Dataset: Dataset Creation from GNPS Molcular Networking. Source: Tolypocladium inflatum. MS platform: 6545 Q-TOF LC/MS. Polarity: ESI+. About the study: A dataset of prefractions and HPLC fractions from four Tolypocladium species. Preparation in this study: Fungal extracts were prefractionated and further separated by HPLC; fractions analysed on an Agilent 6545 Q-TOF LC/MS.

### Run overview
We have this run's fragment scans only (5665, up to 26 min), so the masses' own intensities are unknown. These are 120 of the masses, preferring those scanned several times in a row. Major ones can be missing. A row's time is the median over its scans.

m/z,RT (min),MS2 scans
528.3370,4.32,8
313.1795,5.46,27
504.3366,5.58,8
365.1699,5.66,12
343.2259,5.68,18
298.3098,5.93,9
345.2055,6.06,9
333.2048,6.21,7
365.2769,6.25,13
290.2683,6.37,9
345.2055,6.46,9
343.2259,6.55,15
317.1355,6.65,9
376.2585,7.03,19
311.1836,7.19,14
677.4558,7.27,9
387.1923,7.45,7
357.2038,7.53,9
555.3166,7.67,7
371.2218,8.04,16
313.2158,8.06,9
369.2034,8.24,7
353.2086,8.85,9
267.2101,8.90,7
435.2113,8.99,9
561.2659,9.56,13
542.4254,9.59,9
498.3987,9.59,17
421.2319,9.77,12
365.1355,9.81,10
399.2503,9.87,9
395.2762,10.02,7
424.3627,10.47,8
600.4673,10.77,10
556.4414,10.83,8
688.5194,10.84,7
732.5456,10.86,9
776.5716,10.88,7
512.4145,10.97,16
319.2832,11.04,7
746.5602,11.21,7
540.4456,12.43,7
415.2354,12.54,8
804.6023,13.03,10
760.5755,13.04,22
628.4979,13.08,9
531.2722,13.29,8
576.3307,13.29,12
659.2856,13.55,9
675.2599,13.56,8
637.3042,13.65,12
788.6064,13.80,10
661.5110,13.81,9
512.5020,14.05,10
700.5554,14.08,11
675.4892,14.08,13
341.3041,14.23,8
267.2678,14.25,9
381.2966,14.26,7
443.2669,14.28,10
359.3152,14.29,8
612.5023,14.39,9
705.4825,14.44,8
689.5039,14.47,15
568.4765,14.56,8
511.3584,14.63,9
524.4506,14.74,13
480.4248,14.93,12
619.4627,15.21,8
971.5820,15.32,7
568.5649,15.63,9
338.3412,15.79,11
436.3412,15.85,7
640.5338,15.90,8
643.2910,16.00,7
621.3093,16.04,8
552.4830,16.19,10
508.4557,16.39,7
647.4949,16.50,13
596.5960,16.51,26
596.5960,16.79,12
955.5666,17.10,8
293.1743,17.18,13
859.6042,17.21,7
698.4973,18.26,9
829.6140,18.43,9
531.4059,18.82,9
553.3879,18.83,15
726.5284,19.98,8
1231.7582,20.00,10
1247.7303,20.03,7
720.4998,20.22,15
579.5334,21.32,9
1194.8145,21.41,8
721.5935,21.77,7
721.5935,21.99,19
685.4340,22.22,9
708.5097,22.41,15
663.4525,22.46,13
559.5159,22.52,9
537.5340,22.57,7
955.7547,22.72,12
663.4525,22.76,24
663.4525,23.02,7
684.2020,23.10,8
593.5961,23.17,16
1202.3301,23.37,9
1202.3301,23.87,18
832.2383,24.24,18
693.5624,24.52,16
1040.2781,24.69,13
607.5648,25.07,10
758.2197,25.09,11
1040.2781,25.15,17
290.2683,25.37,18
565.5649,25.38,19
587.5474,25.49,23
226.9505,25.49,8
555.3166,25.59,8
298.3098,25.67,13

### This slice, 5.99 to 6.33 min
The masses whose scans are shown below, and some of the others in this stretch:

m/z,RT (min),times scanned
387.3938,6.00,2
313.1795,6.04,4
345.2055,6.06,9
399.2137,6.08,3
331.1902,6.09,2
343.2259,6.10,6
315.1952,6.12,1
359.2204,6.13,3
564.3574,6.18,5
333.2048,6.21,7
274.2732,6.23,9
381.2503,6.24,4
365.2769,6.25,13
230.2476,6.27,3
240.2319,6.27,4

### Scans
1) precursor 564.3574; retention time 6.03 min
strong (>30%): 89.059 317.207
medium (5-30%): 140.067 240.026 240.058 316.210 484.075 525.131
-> Best ion formula, uncertain: C24H54NO13+. A better scan would help confirm this.

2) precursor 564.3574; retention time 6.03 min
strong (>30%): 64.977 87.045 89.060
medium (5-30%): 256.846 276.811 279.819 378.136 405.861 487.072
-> [M+NH4]+ of C24H50O13, probably dodecaethylene glycol, OCCOCCOCCOCCOCCOCCOCCOCCOCCOCCOCCOCCO.

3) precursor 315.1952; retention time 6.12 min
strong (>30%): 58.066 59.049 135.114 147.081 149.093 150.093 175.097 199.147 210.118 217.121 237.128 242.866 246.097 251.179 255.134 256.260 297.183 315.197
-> Best ion formula, uncertain: C20H27O3+. Some main peaks are unassigned, so the spectrum may be mixed.

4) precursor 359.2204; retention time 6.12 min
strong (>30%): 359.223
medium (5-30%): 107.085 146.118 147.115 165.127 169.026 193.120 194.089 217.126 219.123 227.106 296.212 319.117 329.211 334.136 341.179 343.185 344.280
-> Best ion formula, uncertain: C22H31O4+.

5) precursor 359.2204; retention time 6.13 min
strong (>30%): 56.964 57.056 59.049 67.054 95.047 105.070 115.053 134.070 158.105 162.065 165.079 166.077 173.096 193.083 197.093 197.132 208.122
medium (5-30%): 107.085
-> The ion is C22H31O4+. A better scan would help confirm this. Some main peaks are unassigned, so the spectrum may be mixed.

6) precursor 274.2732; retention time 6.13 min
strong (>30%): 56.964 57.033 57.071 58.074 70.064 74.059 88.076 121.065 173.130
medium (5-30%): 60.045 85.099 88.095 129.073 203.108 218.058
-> The ion is C16H36NO2+.

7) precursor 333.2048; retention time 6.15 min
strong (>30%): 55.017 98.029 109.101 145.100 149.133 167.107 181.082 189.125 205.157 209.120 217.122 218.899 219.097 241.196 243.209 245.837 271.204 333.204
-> The ion is C20H29O4+.
Annotated peaks:
- 55.017 C3H3O+
- 109.101 C8H13+
- 145.100 C11H13+
- 149.133 C11H17+
- 167.107 C10H15O2+
- 205.157 C14H21O+
- 217.122 C14H17O2+
- 241.196 C18H25+ (C2H4O4 lost)
- 243.209 C18H27+ (C2H2O4 lost)
- 271.204 C19H27O+ (CH2O3 lost)
- 333.204 C20H29O4+ precursor

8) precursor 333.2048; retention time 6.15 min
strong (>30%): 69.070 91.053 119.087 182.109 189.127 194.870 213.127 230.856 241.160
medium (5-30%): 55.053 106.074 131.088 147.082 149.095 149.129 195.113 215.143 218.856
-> Best ion formula, uncertain: C20H29O4+.
Annotated peaks:
- 69.070 C5H9+
- 149.095 C10H13O+
- 182.109 C14H14+•
- 189.127 C13H17O+
- 213.127 C15H17O+
- 215.143 C15H19O+
- 241.160 C17H21O+ (C3H8O3 lost)
Candidates for C20H28O4 [M+H]+, with the chance of each:
- Furanopetasin, CC=C(C)C(=O)OC1CC(C)C2(C)Cc3c(C)coc3C(O)C2C1 (0.13)
- something else (0.87)

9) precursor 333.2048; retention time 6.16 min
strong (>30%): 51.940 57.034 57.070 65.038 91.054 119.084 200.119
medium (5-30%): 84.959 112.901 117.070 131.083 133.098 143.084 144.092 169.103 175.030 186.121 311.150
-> The ion is C20H29O4+. A better scan would help confirm this.

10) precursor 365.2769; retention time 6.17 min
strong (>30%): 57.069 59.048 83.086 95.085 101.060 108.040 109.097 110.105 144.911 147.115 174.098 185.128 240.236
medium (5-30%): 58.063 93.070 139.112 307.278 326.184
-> [M+Na]+ of C19H38N2O3; probably Lauramidopropyl betaine, CCCCCCCCCCCC(=O)NCCC[N+](C)(C)CC(=O)[O-] or a near isomer.
Annotated peaks:
- 57.069 C4H9+
- 59.048 C3H7O+
- 83.086 C6H11+
- 93.070 C7H9+
- 95.085 C7H11+
- 101.060 C5H9O2+
- 139.112 C9H15O+
- 185.128 C9H17N2O2+

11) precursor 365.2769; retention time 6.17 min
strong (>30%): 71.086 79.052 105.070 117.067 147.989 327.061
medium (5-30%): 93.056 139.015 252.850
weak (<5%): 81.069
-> Tentatively Lauramidopropyl betaine, CCCCCCCCCCCC(=O)NCCC[N+](C)(C)CC(=O)[O-] or a related isomer (C19H38N2O3, [M+Na]+).
Annotated peaks:
- 71.086 C5H11+
- 81.069 C6H9+
- 93.056 C6H7N+•
- 105.070 C8H9+

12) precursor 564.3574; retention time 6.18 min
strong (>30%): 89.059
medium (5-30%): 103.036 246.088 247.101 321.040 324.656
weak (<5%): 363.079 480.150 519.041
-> [M+NH4]+ of C24H50O13, probably dodecaethylene glycol, OCCOCCOCCOCCOCCOCCOCCOCCOCCOCCOCCOCCO.
Annotated peaks:
- 89.059 C4H9O2+ (*CCOCCO)
Candidates for C24H50O13 [M+NH4]+, with the chance of each:
- dodecaethylene glycol, OCCOCCOCCOCCOCCOCCOCCOCCOCCOCCOCCOCCO (0.75)
- something else (0.25)

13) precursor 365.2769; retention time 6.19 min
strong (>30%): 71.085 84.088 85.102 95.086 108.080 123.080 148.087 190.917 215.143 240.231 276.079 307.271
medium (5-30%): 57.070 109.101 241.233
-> Lauramidopropyl betaine, CCCCCCCCCCCC(=O)NCCC[N+](C)(C)CC(=O)[O-] or a close isomer (C19H38N2O3, [M+Na]+). Class: Carboxylic acids and derivatives.
Annotated peaks:
- 57.070 C4H9+
- 71.085 C5H11+
- 95.086 C7H11+
- 108.080 C7H10N+
- 109.101 C8H13+
- 123.080 C8H11O+
- 240.231 C15H30NO+
- 307.271 C17H36N2NaO+ (C2H2O2 lost)

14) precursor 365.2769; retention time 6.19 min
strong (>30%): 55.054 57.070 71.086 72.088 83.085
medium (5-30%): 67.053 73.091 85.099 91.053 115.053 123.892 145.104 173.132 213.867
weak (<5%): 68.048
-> [M+Na]+ of C19H38N2O3; probably Lauramidopropyl betaine, CCCCCCCCCCCC(=O)NCCC[N+](C)(C)CC(=O)[O-] or a near isomer. Class: Carboxylic acids and derivatives.
Annotated peaks:
- 55.054 C4H7+
- 57.070 C4H9+
- 67.053 C5H7+
- 68.048 C2H7NNa+
- 71.086 C5H11+
- 83.085 C6H11+
- 115.053 C9H7+
- 173.132 C13H17+
Candidates for C19H38N2O3 [M+Na]+, with the chance of each:
- Lauramidopropyl betaine, CCCCCCCCCCCC(=O)NCCC[N+](C)(C)CC(=O)[O-] (0.44)
- N-[2-hydroxy-3-(octanoylamino)propyl]octanamide, CCCCCCCC(=O)NCC(O)CNC(=O)CCCCCCC (0.04)
- something else (0.52)

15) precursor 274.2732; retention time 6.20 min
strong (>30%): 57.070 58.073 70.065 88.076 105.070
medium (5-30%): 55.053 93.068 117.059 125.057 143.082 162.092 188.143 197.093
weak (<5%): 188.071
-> Tentatively Lauryldiethanolamine, CCCCCCCCCCCCN(CCO)CCO or a related isomer (C16H35NO2, [M+H]+). Class: Fatty Acyls.
Annotated peaks:
- 55.053 C4H7+
- 57.070 C4H9+
- 70.065 C4H8N+
- 88.076 C4H10NO+
Candidates, with the chance of each:
- Lauryldiethanolamine, CCCCCCCCCCCCN(CCO)CCO as [M+H]+ (0.44)
- Palmitic acid, CCCCCCCCCCCCCCCC(=O)O as [M+NH4]+ (0.12)
- something else (0.44)

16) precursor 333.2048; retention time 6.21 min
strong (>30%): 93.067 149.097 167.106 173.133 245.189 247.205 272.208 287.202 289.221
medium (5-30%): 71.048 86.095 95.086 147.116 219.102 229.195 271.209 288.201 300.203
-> Possibly a dimer of the ion at 167.106. Mass differences fit C3H2O3 to 247.205. Fragments with one fitting formula: 173.133 C13H17+, 147.116 C11H15+, 95.086 C7H11+, 86.095 C5H12N+.

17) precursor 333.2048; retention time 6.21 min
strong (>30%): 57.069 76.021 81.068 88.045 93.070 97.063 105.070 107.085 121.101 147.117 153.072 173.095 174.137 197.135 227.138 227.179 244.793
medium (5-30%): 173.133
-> Best ion formula, uncertain: C20H29O4+.

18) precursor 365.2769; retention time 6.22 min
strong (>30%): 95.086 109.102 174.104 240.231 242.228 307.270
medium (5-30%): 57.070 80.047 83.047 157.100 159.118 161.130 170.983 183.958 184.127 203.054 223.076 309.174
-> Lauramidopropyl betaine, CCCCCCCCCCCC(=O)NCCC[N+](C)(C)CC(=O)[O-] or a close isomer (C19H38N2O3, [M+Na]+). Class: Carboxylic acids and derivatives.
Annotated peaks:
- 57.070 C4H9+
- 80.047 C3H7NNa+
- 83.047 C3H8NaO+
- 95.086 C7H11+
- 109.102 C8H13+
- 157.100 C12H13+
- 174.104 C12H14O+•
- 240.231 C15H30NO+
- 307.270 C17H36N2NaO+ (C2H2O2 lost)

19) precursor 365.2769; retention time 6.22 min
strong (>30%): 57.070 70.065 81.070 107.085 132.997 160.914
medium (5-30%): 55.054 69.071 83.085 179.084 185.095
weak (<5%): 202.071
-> Tentatively Lauramidopropyl betaine, CCCCCCCCCCCC(=O)NCCC[N+](C)(C)CC(=O)[O-] or a related isomer (C19H38N2O3, [M+Na]+).
Annotated peaks:
- 55.054 C4H7+
- 57.070 C4H9+
- 70.065 C4H8N+
- 81.070 C6H9+
- 83.085 C6H11+
- 107.085 C8H11+

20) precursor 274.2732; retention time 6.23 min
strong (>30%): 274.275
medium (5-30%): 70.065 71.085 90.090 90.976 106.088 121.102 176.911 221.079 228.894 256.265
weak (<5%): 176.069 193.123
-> Best ion formula, uncertain: C16H36NO2+.

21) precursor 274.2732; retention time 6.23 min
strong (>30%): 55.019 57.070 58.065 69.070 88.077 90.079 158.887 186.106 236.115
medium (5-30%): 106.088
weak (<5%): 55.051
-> Best ion formula, uncertain: C16H36NO2+.

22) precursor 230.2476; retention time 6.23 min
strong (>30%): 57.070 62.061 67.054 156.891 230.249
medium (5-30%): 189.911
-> C14H32NO+; most likely C14H31NO as [M+H]+. No structure assigned.
Annotated peaks:
- 57.070 C4H9+
- 62.061 C2H8NO+
- 67.054 C5H7+
- 230.249 C14H32NO+ precursor

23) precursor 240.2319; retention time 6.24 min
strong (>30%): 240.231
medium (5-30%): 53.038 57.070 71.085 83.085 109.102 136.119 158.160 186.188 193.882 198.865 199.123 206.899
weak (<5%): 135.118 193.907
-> Best ion formula, uncertain: C15H30NO+. May be an in-source fragment.

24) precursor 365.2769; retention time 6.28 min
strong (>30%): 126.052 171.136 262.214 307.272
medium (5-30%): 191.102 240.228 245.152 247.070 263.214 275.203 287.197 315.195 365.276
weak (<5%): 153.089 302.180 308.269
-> [M+Na]+ of C19H38N2O3; probably Lauramidopropyl betaine, CCCCCCCCCCCC(=O)NCCC[N+](C)(C)CC(=O)[O-] or a near isomer. Class: Carboxylic acids and derivatives.
Annotated peaks:
- 126.052 C4H9NNaO2+
- 153.089 C7H14NaO2+
- 262.214 C15H29NNaO+
- 365.276 C19H38N2NaO3+ precursor

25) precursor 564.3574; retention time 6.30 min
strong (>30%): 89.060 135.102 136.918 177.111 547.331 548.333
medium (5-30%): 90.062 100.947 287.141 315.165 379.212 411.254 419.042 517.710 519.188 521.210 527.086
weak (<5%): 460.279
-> Best ion formula, uncertain: C24H54NO13+.

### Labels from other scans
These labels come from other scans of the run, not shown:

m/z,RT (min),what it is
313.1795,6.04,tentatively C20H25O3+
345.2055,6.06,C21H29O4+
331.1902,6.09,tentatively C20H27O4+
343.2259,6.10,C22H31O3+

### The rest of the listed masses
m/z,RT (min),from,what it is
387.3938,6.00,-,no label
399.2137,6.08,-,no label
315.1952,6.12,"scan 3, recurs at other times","tentatively C20H27O3+ (the spectrum may be mixed) (perhaps background, or a peak's tail)"
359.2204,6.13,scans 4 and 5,tentatively C22H31O4+
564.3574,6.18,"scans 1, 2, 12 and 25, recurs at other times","likely dodecaethylene glycol, C24H50O13 [M+NH4]+, usually a lab contaminant (perhaps background, or a peak's tail)"
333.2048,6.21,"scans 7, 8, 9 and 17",C20H29O4+
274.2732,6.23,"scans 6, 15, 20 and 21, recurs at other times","tentatively Lauryldiethanolamine or an isomer, C16H35NO2 [M+H]+, usually a lab contaminant (perhaps background, or a peak's tail)"
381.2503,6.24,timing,"probably [M+K]+ of the molecule that gives 365.2769 (likely Lauramidopropyl betaine or an isomer), usually a lab contaminant"
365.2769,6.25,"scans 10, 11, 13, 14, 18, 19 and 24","likely Lauramidopropyl betaine or an isomer, C19H38N2O3 [M+Na]+, usually a lab contaminant"
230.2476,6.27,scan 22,probably C14H31NO [M+H]+
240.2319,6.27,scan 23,tentatively C15H30NO+

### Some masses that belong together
- At 6.25 min, 2 masses probably come from one molecule, likely Lauramidopropyl betaine or an isomer (C19H38N2O3), usually a lab contaminant: 365.2769 [M+Na]+ and 381.2503 [M+K]+.